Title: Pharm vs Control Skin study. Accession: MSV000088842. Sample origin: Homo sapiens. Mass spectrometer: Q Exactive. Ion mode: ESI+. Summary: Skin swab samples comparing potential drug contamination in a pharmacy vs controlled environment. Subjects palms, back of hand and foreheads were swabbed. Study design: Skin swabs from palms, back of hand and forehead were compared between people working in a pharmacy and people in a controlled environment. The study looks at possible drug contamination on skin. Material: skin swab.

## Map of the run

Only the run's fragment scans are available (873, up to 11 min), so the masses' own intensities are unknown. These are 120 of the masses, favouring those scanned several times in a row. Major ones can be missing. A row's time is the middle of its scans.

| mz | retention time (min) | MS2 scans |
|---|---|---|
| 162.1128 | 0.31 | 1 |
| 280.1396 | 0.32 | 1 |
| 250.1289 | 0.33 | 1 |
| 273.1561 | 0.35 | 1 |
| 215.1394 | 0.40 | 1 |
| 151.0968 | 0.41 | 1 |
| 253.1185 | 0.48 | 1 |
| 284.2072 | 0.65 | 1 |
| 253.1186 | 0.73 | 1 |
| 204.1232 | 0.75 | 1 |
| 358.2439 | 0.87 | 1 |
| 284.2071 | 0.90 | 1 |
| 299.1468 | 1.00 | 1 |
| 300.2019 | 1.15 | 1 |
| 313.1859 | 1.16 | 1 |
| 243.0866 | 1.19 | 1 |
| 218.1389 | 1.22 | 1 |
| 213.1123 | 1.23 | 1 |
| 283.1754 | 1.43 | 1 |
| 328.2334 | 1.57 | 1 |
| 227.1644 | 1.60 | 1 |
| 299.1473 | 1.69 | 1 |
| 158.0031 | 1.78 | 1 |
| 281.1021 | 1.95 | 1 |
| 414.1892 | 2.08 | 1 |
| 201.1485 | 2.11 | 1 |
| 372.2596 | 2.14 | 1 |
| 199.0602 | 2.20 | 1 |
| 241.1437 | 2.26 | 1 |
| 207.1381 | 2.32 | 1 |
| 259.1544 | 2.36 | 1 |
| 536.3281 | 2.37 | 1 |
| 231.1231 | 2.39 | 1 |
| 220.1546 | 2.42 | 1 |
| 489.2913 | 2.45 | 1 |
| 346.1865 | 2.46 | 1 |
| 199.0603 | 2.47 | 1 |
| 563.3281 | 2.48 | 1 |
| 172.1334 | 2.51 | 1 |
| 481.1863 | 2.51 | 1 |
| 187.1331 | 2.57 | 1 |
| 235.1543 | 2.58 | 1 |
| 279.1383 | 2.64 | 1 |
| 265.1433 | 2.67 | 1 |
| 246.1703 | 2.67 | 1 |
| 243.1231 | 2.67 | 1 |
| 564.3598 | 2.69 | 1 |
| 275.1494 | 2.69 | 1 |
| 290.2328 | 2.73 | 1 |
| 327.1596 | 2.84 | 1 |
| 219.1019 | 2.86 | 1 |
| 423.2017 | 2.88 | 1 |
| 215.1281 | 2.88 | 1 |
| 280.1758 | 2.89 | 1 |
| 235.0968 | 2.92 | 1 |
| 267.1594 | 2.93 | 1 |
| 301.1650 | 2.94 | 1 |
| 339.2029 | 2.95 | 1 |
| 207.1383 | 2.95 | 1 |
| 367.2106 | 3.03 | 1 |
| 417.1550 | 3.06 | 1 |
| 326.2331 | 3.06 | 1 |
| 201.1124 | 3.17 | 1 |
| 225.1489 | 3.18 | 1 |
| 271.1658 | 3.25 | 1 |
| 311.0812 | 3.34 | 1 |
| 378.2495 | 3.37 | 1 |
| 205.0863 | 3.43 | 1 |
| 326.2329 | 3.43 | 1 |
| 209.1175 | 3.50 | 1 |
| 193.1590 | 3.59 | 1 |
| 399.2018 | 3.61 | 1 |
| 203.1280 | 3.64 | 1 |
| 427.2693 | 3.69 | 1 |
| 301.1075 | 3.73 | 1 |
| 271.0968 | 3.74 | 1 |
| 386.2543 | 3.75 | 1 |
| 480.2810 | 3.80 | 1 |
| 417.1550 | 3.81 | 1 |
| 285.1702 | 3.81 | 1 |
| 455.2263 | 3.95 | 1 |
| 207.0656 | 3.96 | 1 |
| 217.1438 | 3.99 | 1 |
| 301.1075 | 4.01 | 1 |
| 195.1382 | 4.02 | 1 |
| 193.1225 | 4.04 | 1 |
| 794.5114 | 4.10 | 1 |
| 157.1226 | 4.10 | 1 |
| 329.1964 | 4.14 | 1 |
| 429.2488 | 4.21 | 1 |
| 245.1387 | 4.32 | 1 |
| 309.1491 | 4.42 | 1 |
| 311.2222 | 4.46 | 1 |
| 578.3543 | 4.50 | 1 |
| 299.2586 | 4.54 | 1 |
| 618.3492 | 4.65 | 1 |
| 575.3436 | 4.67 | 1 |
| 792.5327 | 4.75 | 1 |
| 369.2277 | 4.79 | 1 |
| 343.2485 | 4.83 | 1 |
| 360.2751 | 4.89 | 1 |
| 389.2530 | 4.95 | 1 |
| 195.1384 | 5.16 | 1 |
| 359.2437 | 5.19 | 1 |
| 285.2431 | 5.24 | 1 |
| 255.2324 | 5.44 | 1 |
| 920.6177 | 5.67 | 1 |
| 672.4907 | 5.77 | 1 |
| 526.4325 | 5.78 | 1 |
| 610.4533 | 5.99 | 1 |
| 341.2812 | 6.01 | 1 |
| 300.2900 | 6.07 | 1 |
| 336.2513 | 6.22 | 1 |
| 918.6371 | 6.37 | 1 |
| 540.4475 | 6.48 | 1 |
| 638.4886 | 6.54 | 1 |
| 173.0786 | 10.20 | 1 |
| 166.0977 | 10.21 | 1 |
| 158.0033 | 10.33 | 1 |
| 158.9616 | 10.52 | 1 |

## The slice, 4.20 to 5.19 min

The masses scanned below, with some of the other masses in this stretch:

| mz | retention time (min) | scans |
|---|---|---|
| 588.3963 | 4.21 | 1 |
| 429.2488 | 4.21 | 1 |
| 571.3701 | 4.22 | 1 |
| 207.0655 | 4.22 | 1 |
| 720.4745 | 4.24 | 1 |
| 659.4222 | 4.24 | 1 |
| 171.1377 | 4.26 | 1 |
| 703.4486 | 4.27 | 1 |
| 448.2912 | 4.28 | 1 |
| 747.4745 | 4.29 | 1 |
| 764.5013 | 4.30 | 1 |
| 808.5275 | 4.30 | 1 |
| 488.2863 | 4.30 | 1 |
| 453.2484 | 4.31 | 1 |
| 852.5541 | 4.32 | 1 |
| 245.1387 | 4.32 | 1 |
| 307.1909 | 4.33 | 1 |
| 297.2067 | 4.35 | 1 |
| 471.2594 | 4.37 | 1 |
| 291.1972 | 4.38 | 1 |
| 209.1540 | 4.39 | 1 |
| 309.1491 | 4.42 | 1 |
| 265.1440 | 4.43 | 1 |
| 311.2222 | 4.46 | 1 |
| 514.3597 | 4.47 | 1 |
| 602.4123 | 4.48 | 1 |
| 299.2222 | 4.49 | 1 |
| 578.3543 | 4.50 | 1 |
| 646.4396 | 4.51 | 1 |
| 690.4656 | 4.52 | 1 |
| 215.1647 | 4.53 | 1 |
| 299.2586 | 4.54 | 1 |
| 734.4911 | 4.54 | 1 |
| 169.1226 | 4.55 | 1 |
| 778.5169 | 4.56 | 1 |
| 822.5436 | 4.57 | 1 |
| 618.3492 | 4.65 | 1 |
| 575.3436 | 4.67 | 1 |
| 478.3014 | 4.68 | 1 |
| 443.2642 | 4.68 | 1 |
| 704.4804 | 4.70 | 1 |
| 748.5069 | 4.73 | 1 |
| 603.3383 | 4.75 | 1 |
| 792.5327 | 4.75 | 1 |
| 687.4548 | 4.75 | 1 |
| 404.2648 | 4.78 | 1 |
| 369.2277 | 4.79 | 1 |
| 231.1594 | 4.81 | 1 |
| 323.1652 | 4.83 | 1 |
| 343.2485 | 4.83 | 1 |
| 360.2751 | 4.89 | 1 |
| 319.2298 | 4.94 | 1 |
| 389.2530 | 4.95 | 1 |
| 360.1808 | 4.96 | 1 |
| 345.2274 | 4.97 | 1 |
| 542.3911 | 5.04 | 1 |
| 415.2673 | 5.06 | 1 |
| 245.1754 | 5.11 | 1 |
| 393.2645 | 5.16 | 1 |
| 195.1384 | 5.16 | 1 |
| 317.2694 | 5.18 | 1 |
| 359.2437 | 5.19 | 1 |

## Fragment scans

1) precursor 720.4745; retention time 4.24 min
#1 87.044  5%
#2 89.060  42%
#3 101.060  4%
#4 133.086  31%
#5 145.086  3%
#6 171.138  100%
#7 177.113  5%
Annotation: Ion C33H70NO15+, likely [M+NH4]+ of C33H66O15; structure open.
Peaks: 177.113 = C8H17O4+; 171.138 = C10H19O2+; 133.086 = C6H13O3+; 101.060 = C5H9O2+; 89.060 = C4H9O2+; 87.044 = C4H7O2+
Structure candidates for C33H66O15 [M+NH4]+, most likely first: CCCCCCCC(=O)OCCOCCOCCOCCOCCOCCOCCOCC(O)COCCOCCOCCOCCO (in silico) (7%); CCCCCCCC(=O)OCCOCC(O)COCCOCCOCCOCCOCCOCCOCCOCCOCCOCCO (in silico) (5%); CCCCCCCC(=O)OCCOCCOCCOCCOCCOCCOCCOCCOCCOCCOCCOCC(O)CO (in silico) (3%); something else (85%)

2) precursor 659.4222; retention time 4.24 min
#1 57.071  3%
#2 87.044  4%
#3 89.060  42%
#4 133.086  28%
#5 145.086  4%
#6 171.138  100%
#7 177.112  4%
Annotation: The ion is C31H63O14+. Class: Glycerolipids.
Peaks: 171.138 = C10H19O2+; 133.086 = C6H13O3+; 89.060 = C4H9O2+; 87.044 = C4H7O2+

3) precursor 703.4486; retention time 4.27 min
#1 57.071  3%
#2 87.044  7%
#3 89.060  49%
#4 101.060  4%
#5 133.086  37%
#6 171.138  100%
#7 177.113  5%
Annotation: Elutes with scan 1, and together they fit one molecule, C33H66O15, as [M+NH4]+ there and [M+H]+ here. The ion is then C33H67O15+.
Peaks: 177.113 = C8H17O4+; 171.138 = C10H19O2+; 133.086 = C6H13O3+; 89.060 = C4H9O2+; 87.044 = C4H7O2+

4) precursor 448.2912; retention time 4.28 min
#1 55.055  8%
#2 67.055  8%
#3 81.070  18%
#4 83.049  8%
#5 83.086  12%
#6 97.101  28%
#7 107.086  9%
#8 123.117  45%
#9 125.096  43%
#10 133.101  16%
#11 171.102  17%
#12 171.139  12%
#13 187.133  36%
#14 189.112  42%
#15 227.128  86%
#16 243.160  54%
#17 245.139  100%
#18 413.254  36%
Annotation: Tentative composition C22H42NO8+.
Peaks: 413.254 = C22H37O7+ loss of H2O + NH3; 245.139 = C12H21O5+; 243.160 = C13H23O4+; 227.128 = C12H19O4+; 189.112 = C9H17O4+; 187.133 = C10H19O3+; 171.139 = C10H19O2+; 171.102 = C9H15O3+; 133.101 = C10H13+; 125.096 = C8H13O+; 123.117 = C9H15+; 107.086 = C8H11+; 97.101 = C7H13+; 83.086 = C6H11+; 83.049 = C5H7O+; 81.070 = C6H9+; 67.055 = C5H7+; 55.055 = C4H7+

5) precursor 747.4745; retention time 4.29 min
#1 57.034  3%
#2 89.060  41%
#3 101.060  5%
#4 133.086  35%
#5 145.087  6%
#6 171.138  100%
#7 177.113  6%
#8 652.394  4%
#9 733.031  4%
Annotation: Tentative composition C35H71O16+. This ion alone may not settle the call.
Peaks: 177.113 = C8H17O4+; 171.138 = C10H19O2+; 145.087 = C7H13O3+; 133.086 = C6H13O3+; 101.060 = C5H9O2+; 89.060 = C4H9O2+

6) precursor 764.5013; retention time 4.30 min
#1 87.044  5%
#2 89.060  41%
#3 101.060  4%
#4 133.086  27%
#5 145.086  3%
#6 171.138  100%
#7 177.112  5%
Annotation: Ion C35H74NO16+, likely [M+NH4]+ of C35H70O16; structure open.
Peaks: 177.112 = C8H17O4+; 171.138 = C10H19O2+; 133.086 = C6H13O3+; 101.060 = C5H9O2+; 89.060 = C4H9O2+; 87.044 = C4H7O2+

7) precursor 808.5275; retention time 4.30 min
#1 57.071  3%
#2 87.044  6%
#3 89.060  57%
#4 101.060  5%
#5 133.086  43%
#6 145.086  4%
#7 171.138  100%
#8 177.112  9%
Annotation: Low-mass fragments fit 171.138 C10H19O2+, 133.086 C6H13O3+, 101.060 C5H9O2+, 89.060 C4H9O2+, 87.044 C4H7O2+. Possible markers: 133.086 (polyethylene glycol unit), 89.060 (polyethylene glycol unit). Formula: undetermined. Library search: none.

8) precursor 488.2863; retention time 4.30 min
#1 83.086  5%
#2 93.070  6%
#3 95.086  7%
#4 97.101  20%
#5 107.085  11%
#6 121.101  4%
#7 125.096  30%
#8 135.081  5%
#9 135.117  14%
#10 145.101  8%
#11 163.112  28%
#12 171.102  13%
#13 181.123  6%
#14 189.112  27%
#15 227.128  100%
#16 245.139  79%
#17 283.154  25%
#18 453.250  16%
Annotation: Tentative composition C24H42NO9+. This ion alone may not settle the call.
Peaks: 453.250 = C24H37O8+ loss of H2O + NH3; 283.154 = C15H23O5+; 245.139 = C12H21O5+; 227.128 = C12H19O4+; 189.112 = C9H17O4+; 181.123 = C11H17O2+; 171.102 = C9H15O3+; 163.112 = C11H15O+; 145.101 = C11H13+; 135.117 = C10H15+; 135.081 = C9H11O+; 125.096 = C8H13O+; 121.101 = C9H13+; 107.085 = C8H11+; 97.101 = C7H13+; 95.086 = C7H11+; 93.070 = C7H9+; 83.086 = C6H11+

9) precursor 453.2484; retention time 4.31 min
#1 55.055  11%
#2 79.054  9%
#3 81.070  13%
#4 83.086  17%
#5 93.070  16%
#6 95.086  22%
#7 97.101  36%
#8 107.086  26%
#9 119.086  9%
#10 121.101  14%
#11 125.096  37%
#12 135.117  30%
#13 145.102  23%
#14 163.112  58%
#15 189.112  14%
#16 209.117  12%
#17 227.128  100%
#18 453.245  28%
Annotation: Tentative composition C24H37O8+. This ion alone may not settle the call.
Peaks: 453.245 = C24H37O8+ (precursor); 227.128 = C12H19O4+; 189.112 = C9H17O4+; 163.112 = C11H15O+; 145.102 = C11H13+; 135.117 = C10H15+; 125.096 = C8H13O+; 121.101 = C9H13+; 119.086 = C9H11+; 107.086 = C8H11+; 97.101 = C7H13+; 95.086 = C7H11+; 93.070 = C7H9+; 83.086 = C6H11+; 81.070 = C6H9+; 79.054 = C6H7+; 55.055 = C4H7+

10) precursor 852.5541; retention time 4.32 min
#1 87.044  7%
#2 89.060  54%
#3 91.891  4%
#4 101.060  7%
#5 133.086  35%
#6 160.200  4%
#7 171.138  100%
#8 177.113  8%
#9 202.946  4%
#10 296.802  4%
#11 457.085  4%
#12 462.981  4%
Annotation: Low-mass fragments fit 171.138 C10H19O2+, 133.086 C6H13O3+, 101.060 C5H9O2+, 89.060 C4H9O2+, 87.044 C4H7O2+. Possible markers: 133.086 (polyethylene glycol unit), 89.060 (polyethylene glycol unit). Formula: undetermined. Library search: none.

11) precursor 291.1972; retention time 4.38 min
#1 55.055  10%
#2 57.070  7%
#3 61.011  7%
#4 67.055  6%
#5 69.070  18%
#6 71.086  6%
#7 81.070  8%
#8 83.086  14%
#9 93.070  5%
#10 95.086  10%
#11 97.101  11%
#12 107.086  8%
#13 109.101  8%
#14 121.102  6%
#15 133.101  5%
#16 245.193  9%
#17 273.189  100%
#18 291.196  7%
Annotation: Tentative composition C18H27O3+.

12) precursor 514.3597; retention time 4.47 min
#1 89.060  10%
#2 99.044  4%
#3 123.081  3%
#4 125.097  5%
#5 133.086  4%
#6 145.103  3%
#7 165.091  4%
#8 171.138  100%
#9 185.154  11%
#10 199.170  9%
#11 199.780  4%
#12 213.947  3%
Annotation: Tentatively CCCCCCCC(=O)OCCOCCOCCOCCOCCOCCOCCOCCO (C24H48O10, [M+NH4]+).
Peaks: 199.170 = C12H23O2+; 185.154 = C11H21O2+; 171.138 = C10H19O2+; 165.091 = C10H13O2+; 133.086 = C6H13O3+; 125.097 = C8H13O+; 89.060 = C4H9O2+
Structure candidates for C24H48O10 [M+NH4]+, most likely first: CCCCCCCC(=O)OCCOCCOCCOCCOCCOCCOCCOCCO (66%); something else (34%)

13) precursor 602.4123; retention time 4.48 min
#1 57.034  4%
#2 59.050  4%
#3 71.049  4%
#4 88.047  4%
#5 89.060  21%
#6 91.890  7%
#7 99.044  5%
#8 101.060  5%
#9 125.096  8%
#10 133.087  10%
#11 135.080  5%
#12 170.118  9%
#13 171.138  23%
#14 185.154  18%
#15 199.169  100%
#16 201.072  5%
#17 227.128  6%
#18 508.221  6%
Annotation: Low-mass fragments fit 171.138 C10H19O2+, 133.087 C6H13O3+, 125.096 C8H13O+, 101.060 C5H9O2+, 89.060 C4H9O2+. Possible markers: 89.060 (polyethylene glycol unit). Candidate ion formulas, none certain: C28H60NO12+, score 0.49. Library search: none.

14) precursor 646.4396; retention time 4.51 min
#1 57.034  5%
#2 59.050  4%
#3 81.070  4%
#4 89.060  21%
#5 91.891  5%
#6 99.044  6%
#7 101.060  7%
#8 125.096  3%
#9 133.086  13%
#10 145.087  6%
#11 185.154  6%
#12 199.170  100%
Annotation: Low-mass fragments fit 133.086 C6H13O3+, 99.044 C5H7O2+, 89.060 C4H9O2+. Possible markers: 89.060 (polyethylene glycol unit). Formula: undetermined. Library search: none.

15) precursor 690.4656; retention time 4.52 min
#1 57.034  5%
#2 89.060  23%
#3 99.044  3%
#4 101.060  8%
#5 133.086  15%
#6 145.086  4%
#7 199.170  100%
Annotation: Low-mass fragments fit 133.086 C6H13O3+, 101.060 C5H9O2+, 89.060 C4H9O2+. Possible markers: 89.060 (polyethylene glycol unit). Candidate ion formulas, none certain: C32H68NO14+, score 0.12. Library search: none.

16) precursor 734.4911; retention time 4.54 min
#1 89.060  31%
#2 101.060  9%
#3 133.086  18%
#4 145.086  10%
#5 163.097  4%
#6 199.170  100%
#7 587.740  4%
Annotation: Candidate ion formulas, none certain: C34H72NO15+, score 0.58. If right, neutral C34H68O15, [M+NH4]+. If C34H72NO15+: peaks explained: 199.170 C12H23O2+, 163.097 C7H15O4+, 145.086 C7H13O3+, 133.086 C6H13O3+, 101.060 C5H9O2+, 89.060 C4H9O2+. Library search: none.

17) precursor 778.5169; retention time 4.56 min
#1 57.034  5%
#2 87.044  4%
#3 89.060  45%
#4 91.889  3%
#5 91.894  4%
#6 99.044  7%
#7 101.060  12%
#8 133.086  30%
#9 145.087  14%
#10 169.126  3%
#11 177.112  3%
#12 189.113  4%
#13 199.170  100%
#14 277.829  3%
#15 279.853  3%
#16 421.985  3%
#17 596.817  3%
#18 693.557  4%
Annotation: Low-mass fragments fit 145.087 C7H13O3+, 133.086 C6H13O3+, 101.060 C5H9O2+, 99.044 C5H7O2+, 89.060 C4H9O2+. Possible markers: 133.086 (polyethylene glycol unit), 89.060 (polyethylene glycol unit). Formula: undetermined. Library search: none.

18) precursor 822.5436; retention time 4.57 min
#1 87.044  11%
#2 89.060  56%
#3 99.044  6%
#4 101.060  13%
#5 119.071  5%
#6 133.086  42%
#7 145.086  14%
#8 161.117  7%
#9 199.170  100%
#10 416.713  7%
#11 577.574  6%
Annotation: Low-mass fragments fit 145.086 C7H13O3+, 133.086 C6H13O3+, 101.060 C5H9O2+, 99.044 C5H7O2+, 89.060 C4H9O2+, 87.044 C4H7O2+. Possible markers: 133.086 (polyethylene glycol unit), 89.060 (polyethylene glycol unit). Formula: undetermined. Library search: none.

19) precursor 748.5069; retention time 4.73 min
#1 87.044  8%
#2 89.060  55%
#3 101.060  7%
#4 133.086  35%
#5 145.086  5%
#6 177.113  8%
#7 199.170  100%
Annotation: Low-mass fragments fit 133.086 C6H13O3+, 101.060 C5H9O2+, 89.060 C4H9O2+, 87.044 C4H7O2+. Possible markers: 133.086 (polyethylene glycol unit), 89.060 (polyethylene glycol unit). Candidate ion formulas, none certain: C35H74NO15+, score 0.31. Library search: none.

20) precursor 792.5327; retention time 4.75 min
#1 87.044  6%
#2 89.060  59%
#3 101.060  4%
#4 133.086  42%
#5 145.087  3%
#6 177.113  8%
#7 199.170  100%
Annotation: Low-mass fragments fit 133.086 C6H13O3+, 89.060 C4H9O2+, 87.044 C4H7O2+. Possible markers: 133.086 (polyethylene glycol unit), 89.060 (polyethylene glycol unit). Formula: undetermined. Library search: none.

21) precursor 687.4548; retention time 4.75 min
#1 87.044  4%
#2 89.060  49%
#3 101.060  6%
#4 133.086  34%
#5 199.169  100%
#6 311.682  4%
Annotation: Low-mass fragments fit 133.086 C6H13O3+, 101.060 C5H9O2+, 89.060 C4H9O2+. Possible markers: 133.086 (polyethylene glycol unit), 89.060 (polyethylene glycol unit). Formula: undetermined. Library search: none.

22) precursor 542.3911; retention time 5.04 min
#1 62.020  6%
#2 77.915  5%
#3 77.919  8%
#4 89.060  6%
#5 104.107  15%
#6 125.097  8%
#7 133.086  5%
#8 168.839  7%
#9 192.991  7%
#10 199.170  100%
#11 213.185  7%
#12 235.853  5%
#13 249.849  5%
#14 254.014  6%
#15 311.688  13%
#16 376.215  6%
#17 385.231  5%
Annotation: Low-mass fragments fit 133.086 C6H13O3+, 125.097 C8H13O+, 104.107 C5H14NO+, 89.060 C4H9O2+. Possible markers: 104.107 (choline). Candidate ion formulas, none certain: C26H56NO10+, score 0.37. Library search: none.

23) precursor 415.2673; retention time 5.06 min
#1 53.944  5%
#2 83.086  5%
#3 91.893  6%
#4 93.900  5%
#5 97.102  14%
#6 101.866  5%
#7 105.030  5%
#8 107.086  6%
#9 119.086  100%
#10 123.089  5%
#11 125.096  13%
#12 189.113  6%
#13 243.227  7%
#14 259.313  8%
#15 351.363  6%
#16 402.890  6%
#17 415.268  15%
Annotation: Low-mass fragments fit 125.096 C8H13O+, 119.086 C9H11+, 107.086 C8H11+, 97.102 C7H13+, 83.086 C6H11+. Formula: undetermined. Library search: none.

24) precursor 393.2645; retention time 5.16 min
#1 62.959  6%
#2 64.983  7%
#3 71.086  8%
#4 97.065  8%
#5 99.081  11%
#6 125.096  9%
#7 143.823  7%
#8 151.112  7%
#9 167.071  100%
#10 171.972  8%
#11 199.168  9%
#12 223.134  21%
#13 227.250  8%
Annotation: Candidate ion formulas, none certain: C23H37O5+, score 0.74. If C23H37O5+: assigned ions: 223.134 C13H19O3+, 167.071 C9H11O3+, 151.112 C10H15O+, 125.096 C8H13O+, 99.081 C6H11O+, 97.065 C6H9O+, 71.086 C5H11+. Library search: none.

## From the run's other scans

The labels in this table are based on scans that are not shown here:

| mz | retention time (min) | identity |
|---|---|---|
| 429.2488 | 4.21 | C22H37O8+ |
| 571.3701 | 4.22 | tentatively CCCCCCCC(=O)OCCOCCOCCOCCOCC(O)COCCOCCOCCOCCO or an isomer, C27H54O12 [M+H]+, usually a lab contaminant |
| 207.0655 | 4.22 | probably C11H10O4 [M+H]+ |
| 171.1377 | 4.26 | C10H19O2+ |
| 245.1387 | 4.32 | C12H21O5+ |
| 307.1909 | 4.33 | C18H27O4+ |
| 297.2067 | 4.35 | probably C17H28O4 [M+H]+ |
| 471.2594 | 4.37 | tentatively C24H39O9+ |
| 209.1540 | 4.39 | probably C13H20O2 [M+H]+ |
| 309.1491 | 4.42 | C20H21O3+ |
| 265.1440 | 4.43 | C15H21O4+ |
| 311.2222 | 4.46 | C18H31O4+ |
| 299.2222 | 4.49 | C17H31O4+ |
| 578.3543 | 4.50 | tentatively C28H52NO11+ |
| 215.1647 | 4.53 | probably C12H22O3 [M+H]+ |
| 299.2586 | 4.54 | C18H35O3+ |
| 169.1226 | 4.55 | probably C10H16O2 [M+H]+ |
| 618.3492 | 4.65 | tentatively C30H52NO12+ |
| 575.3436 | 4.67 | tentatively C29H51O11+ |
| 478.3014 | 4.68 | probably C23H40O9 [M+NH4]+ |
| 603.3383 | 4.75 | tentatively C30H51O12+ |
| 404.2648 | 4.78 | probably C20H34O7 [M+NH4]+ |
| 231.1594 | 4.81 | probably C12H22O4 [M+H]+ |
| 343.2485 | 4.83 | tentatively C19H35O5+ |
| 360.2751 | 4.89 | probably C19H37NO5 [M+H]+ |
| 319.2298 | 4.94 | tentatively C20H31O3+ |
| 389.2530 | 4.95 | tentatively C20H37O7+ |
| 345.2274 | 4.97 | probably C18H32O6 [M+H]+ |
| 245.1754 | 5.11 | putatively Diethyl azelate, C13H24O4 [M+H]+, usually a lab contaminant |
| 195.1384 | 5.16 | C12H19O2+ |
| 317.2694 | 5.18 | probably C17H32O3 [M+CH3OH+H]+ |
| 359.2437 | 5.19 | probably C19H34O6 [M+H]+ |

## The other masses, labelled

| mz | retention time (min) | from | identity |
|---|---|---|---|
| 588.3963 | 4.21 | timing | probably [M+NH4]+ of the molecule that gives 571.3701 (tentatively CCCCCCCC(=O)OCCOCCOCCOCCOCC(O)COCCOCCOCCOCCO or an isomer), usually a lab contaminant |
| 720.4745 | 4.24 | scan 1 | probably C33H66O15 [M+NH4]+, in a PEG-type series, so probably a contaminant |
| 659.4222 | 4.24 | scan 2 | C31H63O14+, in a PEG-type series, so probably a contaminant |
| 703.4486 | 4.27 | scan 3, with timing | probably [M+H]+ of the molecule that gives 720.4745 (C33H66O15), in a PEG-type series, so probably a contaminant |
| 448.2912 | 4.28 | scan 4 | tentatively C22H42NO8+ |
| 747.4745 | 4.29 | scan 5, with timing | probably [M+H]+ of the molecule that gives 764.5013 (C35H70O16), in a PEG-type series, so probably a contaminant |
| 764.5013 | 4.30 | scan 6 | probably C35H70O16 [M+NH4]+, in a PEG-type series, so probably a contaminant |
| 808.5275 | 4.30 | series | likely an ethoxylated polymer, one of a series with steps of C2H4O |
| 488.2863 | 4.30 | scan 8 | tentatively C24H42NO9+ |
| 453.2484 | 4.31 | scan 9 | tentatively C24H37O8+ |
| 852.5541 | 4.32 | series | likely an ethoxylated polymer, one of a series with steps of C2H4O |
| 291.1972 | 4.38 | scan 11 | tentatively C18H27O3+ |
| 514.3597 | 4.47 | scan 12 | tentatively CCCCCCCC(=O)OCCOCCOCCOCCOCCOCCOCCOCCO, C24H48O10 [M+NH4]+, usually a lab contaminant |
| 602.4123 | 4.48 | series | likely an ethoxylated polymer, one of a series with steps of C2H4O |
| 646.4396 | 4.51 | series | likely an ethoxylated polymer, one of a series with steps of C2H4O |
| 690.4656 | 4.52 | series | likely an ethoxylated polymer, one of a series with steps of C2H4O |
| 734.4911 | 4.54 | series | likely an ethoxylated polymer, one of a series with steps of C2H4O |
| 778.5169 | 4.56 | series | likely an ethoxylated polymer, one of a series with steps of C2H4O |
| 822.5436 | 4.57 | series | likely an ethoxylated polymer, one of a series with steps of C2H4O |
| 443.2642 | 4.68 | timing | probably [M+H-H2O]+ of the molecule that gives 478.3014 (C23H40O9) |
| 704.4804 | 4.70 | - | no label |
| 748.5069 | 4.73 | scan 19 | no label |
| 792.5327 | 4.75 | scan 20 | no label |
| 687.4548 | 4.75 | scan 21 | no label |
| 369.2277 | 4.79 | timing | probably [M+H-H2O]+ of the molecule that gives 404.2648 (C20H34O7) |
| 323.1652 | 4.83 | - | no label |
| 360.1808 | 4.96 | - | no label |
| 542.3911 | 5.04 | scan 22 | no label |
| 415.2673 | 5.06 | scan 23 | no label |
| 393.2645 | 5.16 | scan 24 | no label |

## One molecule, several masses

- At 4.22 min, 2 masses probably come from one molecule, tentatively CCCCCCCC(=O)OCCOCCOCCOCCOCC(O)COCCOCCOCCOCCO or an isomer (C27H54O12), usually a lab contaminant: 571.3701 [M+H]+ and 588.3963 [M+NH4]+.
- At 4.24 min, 2 masses probably come from one molecule, C33H66O15, in a PEG-type series, so probably a contaminant: 720.4745 [M+NH4]+ and 703.4486 [M+H]+.
- At 4.30 min, 2 masses probably come from one molecule, C35H70O16, in a PEG-type series, so probably a contaminant: 764.5013 [M+NH4]+ and 747.4745 [M+H]+.
- At 4.68 min, 2 masses probably come from one molecule, C23H40O9: 478.3014 [M+NH4]+ and 443.2642 [M+H-H2O]+.
- At 4.78 min, 2 masses probably come from one molecule, C20H34O7: 404.2648 [M+NH4]+ and 369.2277 [M+H-H2O]+.